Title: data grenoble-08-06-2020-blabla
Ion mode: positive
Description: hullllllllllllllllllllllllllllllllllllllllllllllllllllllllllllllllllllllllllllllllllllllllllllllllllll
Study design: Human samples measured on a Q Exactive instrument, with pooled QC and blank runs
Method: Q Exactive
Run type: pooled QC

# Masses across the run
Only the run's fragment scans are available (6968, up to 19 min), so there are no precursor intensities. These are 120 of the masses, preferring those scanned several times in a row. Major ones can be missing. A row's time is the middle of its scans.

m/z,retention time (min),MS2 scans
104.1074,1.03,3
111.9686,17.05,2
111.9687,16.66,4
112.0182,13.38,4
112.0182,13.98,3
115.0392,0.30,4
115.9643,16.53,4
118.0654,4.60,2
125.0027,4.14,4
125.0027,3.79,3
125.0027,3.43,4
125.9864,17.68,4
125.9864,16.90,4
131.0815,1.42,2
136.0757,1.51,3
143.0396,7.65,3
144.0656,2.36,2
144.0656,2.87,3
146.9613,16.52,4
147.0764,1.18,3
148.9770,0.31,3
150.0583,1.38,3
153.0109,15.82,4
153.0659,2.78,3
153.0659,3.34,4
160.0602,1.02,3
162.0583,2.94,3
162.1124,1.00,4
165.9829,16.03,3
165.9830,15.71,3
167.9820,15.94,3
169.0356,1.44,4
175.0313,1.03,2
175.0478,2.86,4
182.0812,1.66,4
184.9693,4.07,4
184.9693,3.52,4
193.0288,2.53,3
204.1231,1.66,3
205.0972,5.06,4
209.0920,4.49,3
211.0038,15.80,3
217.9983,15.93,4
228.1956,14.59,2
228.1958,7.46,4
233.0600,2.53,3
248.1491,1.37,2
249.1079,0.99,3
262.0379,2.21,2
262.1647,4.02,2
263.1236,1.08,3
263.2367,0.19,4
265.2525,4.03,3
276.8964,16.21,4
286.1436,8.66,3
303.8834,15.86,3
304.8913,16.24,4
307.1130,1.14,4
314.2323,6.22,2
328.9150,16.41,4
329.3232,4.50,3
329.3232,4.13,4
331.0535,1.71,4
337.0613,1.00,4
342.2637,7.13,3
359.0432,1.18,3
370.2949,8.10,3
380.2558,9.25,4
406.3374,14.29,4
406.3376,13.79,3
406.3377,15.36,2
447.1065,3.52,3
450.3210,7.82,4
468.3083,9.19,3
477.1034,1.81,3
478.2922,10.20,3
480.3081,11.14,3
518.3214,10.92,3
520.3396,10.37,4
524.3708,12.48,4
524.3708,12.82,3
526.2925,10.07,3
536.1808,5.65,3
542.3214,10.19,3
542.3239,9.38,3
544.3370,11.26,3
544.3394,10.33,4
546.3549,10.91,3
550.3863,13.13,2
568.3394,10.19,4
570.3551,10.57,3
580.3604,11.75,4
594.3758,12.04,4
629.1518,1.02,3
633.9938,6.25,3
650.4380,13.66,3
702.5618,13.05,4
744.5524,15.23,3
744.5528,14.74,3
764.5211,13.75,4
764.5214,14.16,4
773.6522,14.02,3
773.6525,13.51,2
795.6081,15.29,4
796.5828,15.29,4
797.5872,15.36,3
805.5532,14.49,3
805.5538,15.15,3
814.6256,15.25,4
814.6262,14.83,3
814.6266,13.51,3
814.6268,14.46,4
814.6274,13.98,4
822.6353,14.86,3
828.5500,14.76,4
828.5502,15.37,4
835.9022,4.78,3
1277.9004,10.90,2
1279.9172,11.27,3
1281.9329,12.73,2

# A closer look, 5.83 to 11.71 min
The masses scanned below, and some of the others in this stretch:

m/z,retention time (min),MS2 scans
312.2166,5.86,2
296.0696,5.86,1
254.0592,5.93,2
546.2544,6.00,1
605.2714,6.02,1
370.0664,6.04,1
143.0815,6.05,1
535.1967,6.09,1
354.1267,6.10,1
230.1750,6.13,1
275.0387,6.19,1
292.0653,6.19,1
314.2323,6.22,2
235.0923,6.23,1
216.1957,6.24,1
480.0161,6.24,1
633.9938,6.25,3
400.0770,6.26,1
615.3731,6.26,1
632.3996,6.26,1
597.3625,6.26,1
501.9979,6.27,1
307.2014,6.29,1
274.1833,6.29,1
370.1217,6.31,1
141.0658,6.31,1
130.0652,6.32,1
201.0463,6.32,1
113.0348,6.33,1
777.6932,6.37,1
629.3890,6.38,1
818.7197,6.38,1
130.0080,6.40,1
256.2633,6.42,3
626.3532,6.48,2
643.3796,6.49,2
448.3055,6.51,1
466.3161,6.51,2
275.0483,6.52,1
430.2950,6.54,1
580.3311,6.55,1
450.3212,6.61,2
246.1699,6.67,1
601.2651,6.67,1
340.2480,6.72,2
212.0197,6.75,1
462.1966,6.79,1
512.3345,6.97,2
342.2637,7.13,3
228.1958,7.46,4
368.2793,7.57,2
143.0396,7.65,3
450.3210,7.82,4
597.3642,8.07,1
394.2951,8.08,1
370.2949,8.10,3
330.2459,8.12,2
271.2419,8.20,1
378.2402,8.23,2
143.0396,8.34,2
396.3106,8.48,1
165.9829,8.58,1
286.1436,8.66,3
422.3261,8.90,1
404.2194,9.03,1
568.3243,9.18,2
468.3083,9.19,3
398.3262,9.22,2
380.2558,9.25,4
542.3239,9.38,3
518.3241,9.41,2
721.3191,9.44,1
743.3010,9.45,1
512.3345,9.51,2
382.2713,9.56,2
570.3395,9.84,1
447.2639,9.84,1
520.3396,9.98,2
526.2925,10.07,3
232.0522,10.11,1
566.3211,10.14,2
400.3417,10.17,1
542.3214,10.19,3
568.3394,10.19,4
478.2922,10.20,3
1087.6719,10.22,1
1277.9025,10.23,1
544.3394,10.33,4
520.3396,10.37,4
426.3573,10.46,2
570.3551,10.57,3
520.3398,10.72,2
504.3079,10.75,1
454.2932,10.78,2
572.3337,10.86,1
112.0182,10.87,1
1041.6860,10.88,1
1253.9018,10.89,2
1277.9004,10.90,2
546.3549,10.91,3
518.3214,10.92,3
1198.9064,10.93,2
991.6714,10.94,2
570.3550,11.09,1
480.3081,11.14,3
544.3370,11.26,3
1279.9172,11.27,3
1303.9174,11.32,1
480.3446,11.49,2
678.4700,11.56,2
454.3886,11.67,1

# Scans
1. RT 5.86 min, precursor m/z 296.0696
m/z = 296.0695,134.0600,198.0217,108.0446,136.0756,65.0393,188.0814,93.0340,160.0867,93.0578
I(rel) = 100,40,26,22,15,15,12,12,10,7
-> Putatively Acetyl-sulfamethoxazole (C12H13N3O4S, [M+H]+): c1c(NS(=O)(=O)c2ccc(NC(C)=O)cc2)noc1C.
Peak formulas, by exact mass:
m/z 296.0695 precursor
m/z 198.0217 C8H8NO3S+ (*S(=O)(=O)c1ccc(NC(C)=O)cc1)
m/z 188.0814 C10H10N3O+
m/z 160.0867 C9H10N3+
m/z 136.0756 C8H10NO+ (*c1ccc(NC(C)=O)cc1)
m/z 134.0600 C8H8NO+ (*c1ccc(NC(C)=O)cc1)
m/z 108.0446 C6H6NO+
m/z 93.0578 C6H7N+•
m/z 93.0340 C6H5O+
m/z 65.0393 C5H5+

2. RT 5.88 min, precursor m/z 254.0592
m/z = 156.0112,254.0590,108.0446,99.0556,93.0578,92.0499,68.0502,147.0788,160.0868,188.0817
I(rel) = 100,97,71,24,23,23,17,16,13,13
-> The ion is C10H12N3O3S+. Confidence 1.00.
Peak formulas, by exact mass:
m/z 254.0590 precursor
m/z 188.0817 C10H10N3O+ (loss of H2O2S)
m/z 160.0868 C9H10N3+ (loss of CH2O3S)
m/z 156.0112 C6H6NO2S+ (loss of C4H6N2O)
m/z 147.0788 C8H9N3+•
m/z 108.0446 C6H6NO+
m/z 99.0556 C4H7N2O+
m/z 93.0578 C6H7N+•
m/z 92.0499 C6H6N+
m/z 68.0502 C4H6N+

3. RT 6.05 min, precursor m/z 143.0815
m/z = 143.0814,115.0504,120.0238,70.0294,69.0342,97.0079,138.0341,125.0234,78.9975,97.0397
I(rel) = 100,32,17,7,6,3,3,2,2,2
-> The ion is C6H11N2O2+. Possibly formed in the source. Confidence 0.96.
Peak formulas, by exact mass:
m/z 143.0814 precursor
m/z 115.0504 C4H7N2O2+ (loss of C2H4)
m/z 97.0397 C4H5N2O+ (loss of C2H6O)
m/z 70.0294 C3H4NO+ (loss of C3H7NO)
m/z 69.0342 C4H5O+ (loss of C2H6N2O)

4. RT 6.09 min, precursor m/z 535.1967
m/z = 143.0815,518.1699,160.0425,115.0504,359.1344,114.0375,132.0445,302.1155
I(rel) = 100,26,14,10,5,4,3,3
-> C23H27N5O7S, seen as [M+NH4]+. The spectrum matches piperacillin, CCN1CCN(C(=O)NC(C(=O)NC2C(=O)N3C2SC(C)(C)C3C(=O)O)c2ccccc2)C(=O)C1=O (MSI level 2).
Peak formulas, by exact mass:
m/z 160.0425 C6H10NO2S+
m/z 143.0815 C6H11N2O2+ (*N1CCN(CC)C(=O)C1=O)
m/z 132.0445 C8H6NO+
m/z 115.0504 C4H7N2O2+
m/z 114.0375 C5H8NS+

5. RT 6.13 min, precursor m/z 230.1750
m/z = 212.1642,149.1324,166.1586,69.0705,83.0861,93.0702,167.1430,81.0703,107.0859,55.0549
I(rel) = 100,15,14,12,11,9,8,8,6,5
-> C12H24NO3+; most likely C12H23NO3 as [M+H]+. No structure assigned. Confidence 0.96.
Peak formulas, by exact mass:
m/z 212.1642 C12H22NO2+ (loss of H2O)
m/z 167.1430 C11H19O+ (loss of CH5NO2)
m/z 166.1586 C11H20N+ (loss of CH2O2 + H2O)
m/z 149.1324 C11H17+
m/z 107.0859 C8H11+
m/z 93.0702 C7H9+
m/z 83.0861 C6H11+
m/z 81.0703 C6H9+
m/z 69.0705 C5H9+
m/z 55.0549 C4H7+
Ranked candidates for C12H23NO3 [M+H]+:
12-amino-12-oxododecanoic acid, NC(=O)CCCCCCCCCCC(=O)O (in silico): 21%
other: 79%

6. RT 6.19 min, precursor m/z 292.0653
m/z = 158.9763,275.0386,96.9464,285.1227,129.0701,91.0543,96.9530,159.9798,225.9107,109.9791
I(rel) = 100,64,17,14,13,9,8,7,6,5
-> The ion is C16H16Cl2N+. Confidence 1.00.
Peak formulas, by exact mass:
m/z 158.9763 C7H5Cl2+
m/z 129.0701 C10H9+
m/z 91.0543 C7H7+

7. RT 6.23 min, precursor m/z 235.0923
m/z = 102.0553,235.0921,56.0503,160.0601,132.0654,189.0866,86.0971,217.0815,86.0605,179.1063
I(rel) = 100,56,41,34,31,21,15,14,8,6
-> [M+H]+ of C8H14N2O6; best candidate, uncertain: Ethylenediaminetriacetic acid, O=C(O)CNCCN(CC(=O)O)CC(=O)O. Confidence 0.69. Class: Carboxylic acids and derivatives.
Peak formulas, by exact mass:
m/z 235.0921 precursor
m/z 189.0866 C7H13N2O4+ (loss of CH2O2)
m/z 160.0601 C6H10NO4+ (loss of C2H5NO2)
m/z 132.0654 C5H10NO3+
m/z 102.0553 C4H8NO2+
m/z 86.0971 C5H12N+
m/z 86.0605 C4H8NO+
m/z 56.0503 C3H6N+
Ranked candidates for C8H14N2O6 [M+H]+:
Ethylenediaminetriacetic acid, O=C(O)CNCCN(CC(=O)O)CC(=O)O: 69%
other: 31%

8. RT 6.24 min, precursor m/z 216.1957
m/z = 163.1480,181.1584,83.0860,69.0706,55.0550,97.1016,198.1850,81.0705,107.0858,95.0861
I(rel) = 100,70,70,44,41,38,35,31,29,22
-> The ion is C12H26NO2+. Confidence 1.00.
Peak formulas, by exact mass:
m/z 198.1850 C12H24NO+ (loss of H2O)
m/z 181.1584 C12H21O+ (loss of H2O + NH3)
m/z 163.1480 C12H19+ (loss of 2 H2O + NH3)
m/z 107.0858 C8H11+
m/z 97.1016 C7H13+
m/z 95.0861 C7H11+
m/z 83.0860 C6H11+
m/z 81.0705 C6H9+
m/z 69.0706 C5H9+
m/z 55.0550 C4H7+

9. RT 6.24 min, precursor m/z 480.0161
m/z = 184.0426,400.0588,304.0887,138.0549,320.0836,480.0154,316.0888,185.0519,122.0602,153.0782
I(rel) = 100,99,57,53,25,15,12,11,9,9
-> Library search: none. No formula scored well. Small ions: 138.0549 C7H8NO2+, 122.0602 C7H8NO+.

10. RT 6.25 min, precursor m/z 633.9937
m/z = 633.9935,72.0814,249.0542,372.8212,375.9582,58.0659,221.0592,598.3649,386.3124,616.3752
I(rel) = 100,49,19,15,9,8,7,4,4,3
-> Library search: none. No formula scored well. Small ions: 72.0814 C4H10N+.

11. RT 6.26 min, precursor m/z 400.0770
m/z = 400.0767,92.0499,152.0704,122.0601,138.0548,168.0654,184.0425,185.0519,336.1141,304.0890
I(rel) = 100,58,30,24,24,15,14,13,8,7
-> Likely COc1ccnc(CS(=O)(=O)c2nc3ccc(OC(F)F)cc3[nH]2)c1OC (C16H15F2N3O5S, [M+H]+). Confidence 0.81.
Peak formulas, by exact mass:
m/z 400.0767 precursor
m/z 304.0890 C15H16N2O3S+•
m/z 152.0704 C8H10NO2+ (*Cc1nccc(OC)c1OC)
m/z 138.0548 C7H8NO2+ (*c1nccc(OC)c1OC)
m/z 122.0601 C7H8NO+
Ranked candidates for C16H15F2N3O5S [M+H]+:
COc1ccnc(CS(=O)(=O)c2nc3ccc(OC(F)F)cc3[nH]2)c1OC: 81%
other: 19%

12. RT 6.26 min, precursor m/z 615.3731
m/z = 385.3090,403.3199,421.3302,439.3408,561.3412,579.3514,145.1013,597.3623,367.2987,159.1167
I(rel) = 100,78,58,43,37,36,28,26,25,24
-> The ion is C32H55O11+.

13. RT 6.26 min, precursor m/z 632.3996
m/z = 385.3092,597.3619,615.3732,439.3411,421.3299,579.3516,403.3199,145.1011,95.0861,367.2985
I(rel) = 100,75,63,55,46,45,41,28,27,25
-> C32H58NO11+; most likely C32H54O11 as [M+NH4]+. No structure assigned.

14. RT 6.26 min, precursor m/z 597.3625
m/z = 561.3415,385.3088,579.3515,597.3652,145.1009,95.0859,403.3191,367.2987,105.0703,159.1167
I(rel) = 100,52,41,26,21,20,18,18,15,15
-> Elutes with scan 13, and the two masses fit one molecule, C32H54O11, as [M+NH4]+ there and [M+H-H2O]+ here. That would make the ion C32H53O10+.

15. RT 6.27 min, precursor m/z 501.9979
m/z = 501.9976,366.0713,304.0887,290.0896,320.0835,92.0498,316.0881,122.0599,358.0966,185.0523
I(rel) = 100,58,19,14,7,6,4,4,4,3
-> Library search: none. No formula scored well. Small ions: 122.0599 C7H8NO+, 92.0498 C6H6N+.

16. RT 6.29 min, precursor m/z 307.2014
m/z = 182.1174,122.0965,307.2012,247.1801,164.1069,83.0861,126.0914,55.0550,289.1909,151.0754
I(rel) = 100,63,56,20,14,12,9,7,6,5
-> Ion formula probably C17H27N2O3+. Confidence 0.51.
Peak formulas, by exact mass:
m/z 307.2012 precursor
m/z 182.1174 C10H16NO2+
m/z 164.1069 C10H14NO+
m/z 151.0754 C9H11O2+
m/z 126.0914 C7H12NO+
m/z 122.0965 C8H12N+
m/z 83.0861 C6H11+
m/z 55.0550 C4H7+

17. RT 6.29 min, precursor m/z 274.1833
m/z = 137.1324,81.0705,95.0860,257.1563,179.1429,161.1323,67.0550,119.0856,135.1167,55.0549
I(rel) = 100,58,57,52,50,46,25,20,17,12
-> The ion is C14H28NO2S+. Confidence 0.96.
Peak formulas, by exact mass:
m/z 179.1429 C12H19O+
m/z 161.1323 C12H17+
m/z 137.1324 C10H17+
m/z 135.1167 C10H15+
m/z 119.0856 C9H11+
m/z 95.0860 C7H11+
m/z 81.0705 C6H9+
m/z 67.0550 C5H7+
m/z 55.0549 C4H7+

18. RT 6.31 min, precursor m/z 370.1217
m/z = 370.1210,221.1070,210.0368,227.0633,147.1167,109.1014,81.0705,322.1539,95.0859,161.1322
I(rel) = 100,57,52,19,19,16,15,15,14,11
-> C19H20N3O3S+; most likely C19H19N3O3S as [M+H]+. No structure assigned. A better scan would help confirm this. Confidence 0.86.
Peak formulas, by exact mass:
m/z 370.1210 precursor
m/z 147.1167 C11H15+
m/z 109.1014 C8H13+
m/z 95.0859 C7H11+
m/z 81.0705 C6H9+
Ranked candidates for C19H19N3O3S [M+H]+:
O=C(O)C[N+]1([O-])CCN(C2=Nc3ccccc3Sc3ccccc32)CC1 (in silico): 15%
other: 85%

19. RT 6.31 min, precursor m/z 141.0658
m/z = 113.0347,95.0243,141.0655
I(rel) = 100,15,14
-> [M+H]+ of C6H8N2O2; best candidate, uncertain: ethyl 1H-imidazole-5-carboxylate, CCOC(=O)c1cnc[nH]1. Confidence 0.57.
Peak formulas, by exact mass:
m/z 141.0655 precursor
m/z 113.0347 C4H5N2O2+ (loss of C2H4)
m/z 95.0243 C4H3N2O+ (loss of C2H6O)
Ranked candidates for C6H8N2O2 [M+H]+:
ethyl 1H-imidazole-5-carboxylate, CCOC(=O)c1cnc[nH]1: 57%
other: 43%

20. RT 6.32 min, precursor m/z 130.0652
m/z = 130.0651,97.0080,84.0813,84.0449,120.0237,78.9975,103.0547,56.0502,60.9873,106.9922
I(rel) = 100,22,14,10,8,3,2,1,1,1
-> The ion is C9H8N+.

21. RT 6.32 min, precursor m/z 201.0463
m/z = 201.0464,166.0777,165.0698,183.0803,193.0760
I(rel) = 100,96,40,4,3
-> [M+H-H2O]+ of C13H11ClO; best candidate, uncertain: 4-Chlorobenzhydrol, OC(c1ccccc1)c1ccc(Cl)cc1. Confidence 0.56.
Peak formulas, by exact mass:
m/z 201.0464 precursor
m/z 166.0777 C13H10+•
m/z 165.0698 C13H9+ (loss of HCl)
Ranked candidates for C13H11ClO [M+H-H2O]+:
4-Chlorobenzhydrol, OC(c1ccccc1)c1ccc(Cl)cc1: 56%
other: 44%

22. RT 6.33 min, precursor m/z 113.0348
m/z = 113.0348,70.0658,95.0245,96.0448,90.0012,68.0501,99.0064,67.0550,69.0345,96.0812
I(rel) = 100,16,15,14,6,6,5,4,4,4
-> Ion formula probably C4H5N2O2+.

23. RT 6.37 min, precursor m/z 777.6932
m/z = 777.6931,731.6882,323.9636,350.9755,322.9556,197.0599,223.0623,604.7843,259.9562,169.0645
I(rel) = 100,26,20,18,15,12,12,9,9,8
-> The ion is C47H94NaO6+.

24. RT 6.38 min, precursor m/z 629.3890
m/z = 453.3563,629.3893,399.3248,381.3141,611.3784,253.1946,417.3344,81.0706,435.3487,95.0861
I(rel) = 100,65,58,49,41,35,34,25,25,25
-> C33H57O11+; most likely C33H56O11 as [M+H]+. No structure assigned.

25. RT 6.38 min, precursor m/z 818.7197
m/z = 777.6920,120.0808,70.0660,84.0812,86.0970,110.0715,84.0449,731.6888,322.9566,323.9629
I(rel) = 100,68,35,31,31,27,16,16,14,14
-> The ion is C49H97NNaO6+. Another ion of the same compound would help confirm this. Confidence 0.98.
Peak formulas, by exact mass:
m/z 731.6888 C46H92NaO4+ (loss of C3H5NO2)
m/z 120.0808 C8H10N+
m/z 86.0970 C5H12N+
m/z 84.0812 C5H10N+
m/z 84.0449 C4H6NO+
m/z 70.0660 C4H8N+

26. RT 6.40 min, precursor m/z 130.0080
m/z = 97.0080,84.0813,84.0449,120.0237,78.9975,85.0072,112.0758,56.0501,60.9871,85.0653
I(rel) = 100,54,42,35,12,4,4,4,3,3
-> Reads as aluminium adduct ion (AlC3H5NO3+). Confidence 0.52.

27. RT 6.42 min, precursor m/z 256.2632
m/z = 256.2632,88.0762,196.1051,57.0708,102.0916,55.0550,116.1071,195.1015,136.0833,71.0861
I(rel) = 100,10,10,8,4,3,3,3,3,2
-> Tentatively Palmitamide, CCCCCCCCCCCCCCCC(N)=O or a related isomer (C16H33NO, [M+H]+). Confidence 0.54.
Peak formulas, by exact mass:
m/z 256.2632 precursor
m/z 116.1071 C6H14NO+
m/z 102.0916 C5H12NO+
m/z 88.0762 C4H10NO+
m/z 71.0861 C5H11+
m/z 57.0708 C4H9+
m/z 55.0550 C4H7+
Ranked candidates for C16H33NO [M+H]+:
Palmitamide, CCCCCCCCCCCCCCCC(N)=O: 23%
other: 77%

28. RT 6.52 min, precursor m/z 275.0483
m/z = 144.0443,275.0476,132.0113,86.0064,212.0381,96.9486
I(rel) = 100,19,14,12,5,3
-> C13H11N2O3S+; most likely C13H10N2O3S as [M+H]+. No structure assigned. Confidence 0.97.
Peak formulas, by exact mass:
m/z 275.0476 precursor
m/z 144.0443 C9H6NO+
m/z 132.0113 C4H6NO2S+
m/z 86.0064 C3H4NS+
Ranked candidates for C13H10N2O3S [M+H]+:
Indolokine A4, O=C(C1=NC(C(=O)O)CS1)c1c[nH]c2ccccc12: 49%
other: 51%

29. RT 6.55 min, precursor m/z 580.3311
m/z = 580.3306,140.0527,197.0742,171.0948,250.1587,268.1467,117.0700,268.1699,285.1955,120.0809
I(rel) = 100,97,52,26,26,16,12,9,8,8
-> The ion is C32H46N5O3S+. Confidence 0.97. Class: Carboxylic acids and derivatives.
Peak formulas, by exact mass:
m/z 580.3306 precursor
m/z 268.1467 C18H20O2+•
m/z 250.1587 C10H24N3O2S+
m/z 197.0742 C9H13N2OS+
m/z 171.0948 C8H15N2S+
m/z 140.0527 C7H10NS+
m/z 120.0809 C8H10N+
m/z 117.0700 C9H9+

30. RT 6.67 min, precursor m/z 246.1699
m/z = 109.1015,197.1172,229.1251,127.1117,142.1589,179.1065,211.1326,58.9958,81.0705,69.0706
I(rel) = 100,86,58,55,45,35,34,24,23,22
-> The ion is C12H24NO4+. Confidence 0.99.
Peak formulas, by exact mass:
m/z 211.1326 C12H19O3+ (loss of H2O + NH3)
m/z 197.1172 C11H17O3+
m/z 179.1065 C11H15O2+
m/z 127.1117 C8H15O+
m/z 109.1015 C8H13+
m/z 81.0705 C6H9+
m/z 69.0706 C5H9+

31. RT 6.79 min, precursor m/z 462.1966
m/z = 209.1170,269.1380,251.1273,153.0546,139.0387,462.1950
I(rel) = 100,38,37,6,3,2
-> C20H32NO11+; most likely C20H28O11 as [M+NH4]+. No structure assigned. Confidence 0.97.
Peak formulas, by exact mass:
m/z 462.1950 precursor
m/z 209.1170 C12H17O3+
m/z 153.0546 C8H9O3+

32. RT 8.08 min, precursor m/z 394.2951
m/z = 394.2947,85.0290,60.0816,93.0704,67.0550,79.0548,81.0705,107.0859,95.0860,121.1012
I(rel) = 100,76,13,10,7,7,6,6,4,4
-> The ion is C23H40NO4+. Confidence 1.00. Class: Fatty Acyls.
Peak formulas, by exact mass:
m/z 394.2947 precursor
m/z 121.1012 C9H13+
m/z 107.0859 C8H11+
m/z 95.0860 C7H11+
m/z 93.0704 C7H9+
m/z 85.0290 C4H5O2+
m/z 81.0705 C6H9+
m/z 79.0548 C6H7+
m/z 67.0550 C5H7+
m/z 60.0816 C3H10N+

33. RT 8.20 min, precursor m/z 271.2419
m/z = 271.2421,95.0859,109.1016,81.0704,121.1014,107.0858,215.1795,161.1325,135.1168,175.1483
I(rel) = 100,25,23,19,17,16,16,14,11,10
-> The ion is C20H31+. Confidence 1.00.
Peak formulas, by exact mass:
m/z 271.2421 precursor
m/z 215.1795 C16H23+ (loss of C4H8)
m/z 175.1483 C13H19+ (loss of C7H12)
m/z 161.1325 C12H17+
m/z 135.1168 C10H15+
m/z 121.1014 C9H13+
m/z 109.1016 C8H13+
m/z 107.0858 C8H11+
m/z 95.0859 C7H11+
m/z 81.0704 C6H9+

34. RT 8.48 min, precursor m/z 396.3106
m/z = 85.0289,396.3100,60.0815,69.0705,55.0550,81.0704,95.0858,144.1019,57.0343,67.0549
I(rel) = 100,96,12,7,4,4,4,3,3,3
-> The ion is C23H42NO4+. Confidence 1.00.
Peak formulas, by exact mass:
m/z 396.3100 precursor
m/z 85.0289 C4H5O2+
m/z 81.0704 C6H9+
m/z 69.0705 C5H9+
m/z 60.0815 C3H10N+
m/z 55.0550 C4H7+

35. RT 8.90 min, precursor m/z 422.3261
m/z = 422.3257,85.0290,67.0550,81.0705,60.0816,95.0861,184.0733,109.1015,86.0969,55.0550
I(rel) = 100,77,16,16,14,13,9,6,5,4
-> The ion is C25H44NO4+. Confidence 1.00.
Peak formulas, by exact mass:
m/z 422.3257 precursor
m/z 109.1015 C8H13+
m/z 95.0861 C7H11+
m/z 86.0969 C5H12N+
m/z 85.0290 C4H5O2+
m/z 81.0705 C6H9+
m/z 67.0550 C5H7+
m/z 60.0816 C3H10N+
m/z 55.0550 C4H7+

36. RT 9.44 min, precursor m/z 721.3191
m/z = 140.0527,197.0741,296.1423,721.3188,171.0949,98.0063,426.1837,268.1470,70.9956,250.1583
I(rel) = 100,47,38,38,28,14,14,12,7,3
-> Neutral formula C37H48N6O5S2 ([M+H]+); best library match Ritonavir, SMILES CC(C)c1nc(CN(C)C(=O)NC(C(=O)NC(Cc2ccccc2)CC(O)C(Cc2ccccc2)NC(=O)OCc2cncs2)C(C)C)cs1.
Peak formulas, by exact mass:
m/z 721.3188 precursor
m/z 250.1583 C10H24N3O2S+
m/z 197.0741 C9H13N2OS+ (*C(=O)N(C)Cc1csc(C(C)C)n1)
m/z 171.0949 C8H15N2S+ (*N(C)Cc1csc(C(C)C)n1)
m/z 140.0527 C7H10NS+ (*Cc1csc(C(C)C)n1)
m/z 98.0063 C4H4NS+ (*Cc1cncs1)
m/z 70.9956 C3H3S+

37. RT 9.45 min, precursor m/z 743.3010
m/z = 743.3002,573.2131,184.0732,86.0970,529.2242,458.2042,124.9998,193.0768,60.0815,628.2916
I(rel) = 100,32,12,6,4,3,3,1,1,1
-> Elutes with scan 36, and the two masses fit one molecule, C37H48N6O5S2, as [M+H]+ there and [M+Na]+ here. Level 3: C37H48N6O5S2 | [M+Na]+ | Ritonavir or isomer | CC(C)c1nc(CN(C)C(=O)NC(C(=O)NC(Cc2ccccc2)CC(O)C(Cc2ccccc2)NC(=O)OCc2cncs2)C(C)C)cs1

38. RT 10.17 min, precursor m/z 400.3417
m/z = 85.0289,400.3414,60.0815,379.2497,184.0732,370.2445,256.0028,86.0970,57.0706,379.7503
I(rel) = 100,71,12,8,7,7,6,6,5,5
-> Lipid: CAR 16:0 (C23H45NO4, [M+H]+).
Peak formulas, by exact mass:
m/z 400.3414 precursor
m/z 86.0970 C5H12N+
m/z 85.0289 C4H5O2+
m/z 60.0815 C3H10N+
m/z 57.0706 C4H9+

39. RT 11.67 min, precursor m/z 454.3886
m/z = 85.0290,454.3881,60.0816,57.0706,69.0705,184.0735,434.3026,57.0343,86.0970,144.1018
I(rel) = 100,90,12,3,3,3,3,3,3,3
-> The ion is C27H52NO4+. Confidence 1.00.
Peak formulas, by exact mass:
m/z 454.3881 precursor
m/z 85.0290 C4H5O2+
m/z 60.0816 C3H10N+

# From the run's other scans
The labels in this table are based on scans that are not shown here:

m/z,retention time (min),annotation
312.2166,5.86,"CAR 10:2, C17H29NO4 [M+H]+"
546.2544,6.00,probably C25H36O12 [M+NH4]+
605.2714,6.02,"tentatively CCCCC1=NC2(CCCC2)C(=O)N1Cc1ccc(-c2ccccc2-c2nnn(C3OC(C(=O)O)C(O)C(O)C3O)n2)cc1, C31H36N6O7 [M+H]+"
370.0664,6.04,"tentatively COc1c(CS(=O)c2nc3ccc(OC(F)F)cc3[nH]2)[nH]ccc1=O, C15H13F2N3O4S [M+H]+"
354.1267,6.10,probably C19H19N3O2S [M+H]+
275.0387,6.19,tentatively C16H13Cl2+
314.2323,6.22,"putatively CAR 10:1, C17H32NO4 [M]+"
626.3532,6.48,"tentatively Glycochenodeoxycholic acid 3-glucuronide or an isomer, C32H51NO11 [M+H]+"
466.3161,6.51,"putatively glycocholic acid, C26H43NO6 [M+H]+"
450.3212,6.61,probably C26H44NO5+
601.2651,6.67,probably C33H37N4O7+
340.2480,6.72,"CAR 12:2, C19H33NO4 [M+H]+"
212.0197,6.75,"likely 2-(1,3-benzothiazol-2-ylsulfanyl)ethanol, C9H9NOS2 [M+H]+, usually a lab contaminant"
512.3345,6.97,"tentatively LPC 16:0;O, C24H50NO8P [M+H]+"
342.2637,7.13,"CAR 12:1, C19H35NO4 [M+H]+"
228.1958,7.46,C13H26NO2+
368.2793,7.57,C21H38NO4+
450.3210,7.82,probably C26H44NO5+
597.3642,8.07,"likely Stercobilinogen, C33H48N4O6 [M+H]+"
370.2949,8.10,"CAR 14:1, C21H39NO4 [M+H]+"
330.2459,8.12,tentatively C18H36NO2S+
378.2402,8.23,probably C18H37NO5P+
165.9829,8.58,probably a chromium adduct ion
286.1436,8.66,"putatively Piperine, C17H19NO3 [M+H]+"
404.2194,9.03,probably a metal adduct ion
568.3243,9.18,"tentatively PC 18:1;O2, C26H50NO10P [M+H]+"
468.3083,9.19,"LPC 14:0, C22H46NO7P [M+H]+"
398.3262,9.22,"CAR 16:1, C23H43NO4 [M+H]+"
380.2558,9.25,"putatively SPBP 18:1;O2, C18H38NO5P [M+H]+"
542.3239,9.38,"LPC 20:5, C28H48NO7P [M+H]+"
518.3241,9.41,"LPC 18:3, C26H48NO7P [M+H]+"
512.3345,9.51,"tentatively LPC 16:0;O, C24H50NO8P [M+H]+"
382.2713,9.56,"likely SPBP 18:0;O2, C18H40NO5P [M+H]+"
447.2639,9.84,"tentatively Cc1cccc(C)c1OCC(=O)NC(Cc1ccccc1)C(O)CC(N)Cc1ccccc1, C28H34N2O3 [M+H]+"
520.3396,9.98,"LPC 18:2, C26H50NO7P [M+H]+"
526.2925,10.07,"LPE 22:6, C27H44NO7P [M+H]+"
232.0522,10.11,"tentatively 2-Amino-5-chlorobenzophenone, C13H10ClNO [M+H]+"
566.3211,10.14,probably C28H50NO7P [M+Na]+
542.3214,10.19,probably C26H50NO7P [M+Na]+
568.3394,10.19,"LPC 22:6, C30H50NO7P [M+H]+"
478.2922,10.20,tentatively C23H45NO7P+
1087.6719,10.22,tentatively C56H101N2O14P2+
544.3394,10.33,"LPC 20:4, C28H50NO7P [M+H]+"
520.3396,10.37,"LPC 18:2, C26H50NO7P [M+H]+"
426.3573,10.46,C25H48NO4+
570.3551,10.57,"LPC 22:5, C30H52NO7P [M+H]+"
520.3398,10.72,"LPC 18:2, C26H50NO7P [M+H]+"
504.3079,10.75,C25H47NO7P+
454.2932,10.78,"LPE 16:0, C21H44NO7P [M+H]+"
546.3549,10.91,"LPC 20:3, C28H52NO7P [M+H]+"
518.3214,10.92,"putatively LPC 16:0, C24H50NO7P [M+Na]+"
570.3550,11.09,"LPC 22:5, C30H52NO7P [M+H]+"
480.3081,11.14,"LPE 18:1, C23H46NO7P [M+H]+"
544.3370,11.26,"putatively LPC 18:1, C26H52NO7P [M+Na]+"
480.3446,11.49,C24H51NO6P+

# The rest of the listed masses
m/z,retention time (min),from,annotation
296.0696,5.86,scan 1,"putatively Acetyl-sulfamethoxazole, C12H13N3O4S [M+H]+"
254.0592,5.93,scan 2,C10H12N3O3S+
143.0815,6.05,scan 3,C6H11N2O2+
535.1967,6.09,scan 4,"putatively piperacillin, C23H27N5O7S [M+NH4]+"
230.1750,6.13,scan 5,probably C12H23NO3 [M+H]+
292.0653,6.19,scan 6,C16H16Cl2N+
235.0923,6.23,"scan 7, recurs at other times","tentatively Ethylenediaminetriacetic acid, C8H14N2O6 [M+H]+ (perhaps background, or a peak's tail)"
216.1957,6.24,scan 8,C12H26NO2+
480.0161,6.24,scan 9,unknown
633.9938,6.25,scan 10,unknown
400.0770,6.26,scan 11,"likely COc1ccnc(CS(=O)(=O)c2nc3ccc(OC(F)F)cc3[nH]2)c1OC, C16H15F2N3O5S [M+H]+"
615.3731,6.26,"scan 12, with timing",probably [M+H]+ of the molecule that gives 632.3996 (C32H54O11)
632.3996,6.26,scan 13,probably C32H54O11 [M+NH4]+
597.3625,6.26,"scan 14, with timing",probably [M+H-H2O]+ of the molecule that gives 632.3996 (C32H54O11)
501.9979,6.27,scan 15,unknown
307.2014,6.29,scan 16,tentatively C17H27N2O3+
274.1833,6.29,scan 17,C14H28NO2S+
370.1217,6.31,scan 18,probably C19H19N3O3S [M+H]+
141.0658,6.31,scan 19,"tentatively ethyl 1H-imidazole-5-carboxylate, C6H8N2O2 [M+H]+"
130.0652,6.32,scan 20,probably C9H8N+
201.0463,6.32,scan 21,"tentatively 4-Chlorobenzhydrol, C13H11ClO [M+H-H2O]+"
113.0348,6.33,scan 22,tentatively C4H5N2O2+
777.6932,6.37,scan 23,probably C47H94NaO6+
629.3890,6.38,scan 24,probably C33H56O11 [M+H]+
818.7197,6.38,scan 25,probably C49H97NNaO6+
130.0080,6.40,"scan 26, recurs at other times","probably an aluminium adduct ion (perhaps background, or a peak's tail)"
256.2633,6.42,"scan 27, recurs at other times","tentatively Palmitamide or an isomer, C16H33NO [M+H]+, usually a lab contaminant (perhaps background, or a peak's tail)"
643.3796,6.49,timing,probably [M+NH4]+ of the molecule that gives 626.3532 (tentatively Glycochenodeoxycholic acid 3-glucuronide or an isomer)
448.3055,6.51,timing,probably [M+H-H2O]+ of the molecule that gives 466.3161 (putatively glycocholic acid)
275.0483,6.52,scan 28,probably C13H10N2O3S [M+H]+
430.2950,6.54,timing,probably [M+H-2H2O]+ of the molecule that gives 466.3161 (putatively glycocholic acid)
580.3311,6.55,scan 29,C32H46N5O3S+
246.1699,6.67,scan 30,C12H24NO4+
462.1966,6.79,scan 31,probably C20H28O11 [M+NH4]+
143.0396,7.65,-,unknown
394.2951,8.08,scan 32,C23H40NO4+
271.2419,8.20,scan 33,C20H31+
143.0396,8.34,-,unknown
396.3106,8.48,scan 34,C23H42NO4+
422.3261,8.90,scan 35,C25H44NO4+
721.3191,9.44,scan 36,"putatively Ritonavir, C37H48N6O5S2 [M+H]+"
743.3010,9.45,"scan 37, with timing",probably [M+Na]+ of the molecule that gives 721.3191 (putatively Ritonavir)
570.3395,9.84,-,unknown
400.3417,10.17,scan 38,"CAR 16:0, C23H45NO4 [M+H]+"
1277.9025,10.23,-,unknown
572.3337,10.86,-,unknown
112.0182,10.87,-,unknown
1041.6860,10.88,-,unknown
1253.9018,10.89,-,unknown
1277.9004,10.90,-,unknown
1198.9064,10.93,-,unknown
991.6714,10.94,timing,probably [2M+H]+ of the molecule that gives 518.3214 (putatively LPC 16:0)
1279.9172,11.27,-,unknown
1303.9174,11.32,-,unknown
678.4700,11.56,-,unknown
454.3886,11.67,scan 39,C27H52NO4+

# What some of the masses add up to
- At 6.26 min, 3 masses probably come from one molecule, C32H54O11: 632.3996 [M+NH4]+, 615.3731 [M+H]+ and 597.3625 [M+H-H2O]+.
- At 6.48 min, 2 masses probably come from one molecule, tentatively Glycochenodeoxycholic acid 3-glucuronide or an isomer (C32H51NO11): 626.3532 [M+H]+ and 643.3796 [M+NH4]+.
- At 6.51 min, 3 masses probably come from one molecule, putatively glycocholic acid (C26H43NO6): 466.3161 [M+H]+, 448.3055 [M+H-H2O]+ and 430.2950 [M+H-2H2O]+.
- At 9.44 min, 2 masses probably come from one molecule, putatively Ritonavir (C37H48N6O5S2): 721.3191 [M+H]+ and 743.3010 [M+Na]+.
- At 10.92 min, 2 masses probably come from one molecule, putatively LPC 16:0 (C24H50NO7P): 518.3214 [M+Na]+ and 991.6714 [2M+H]+.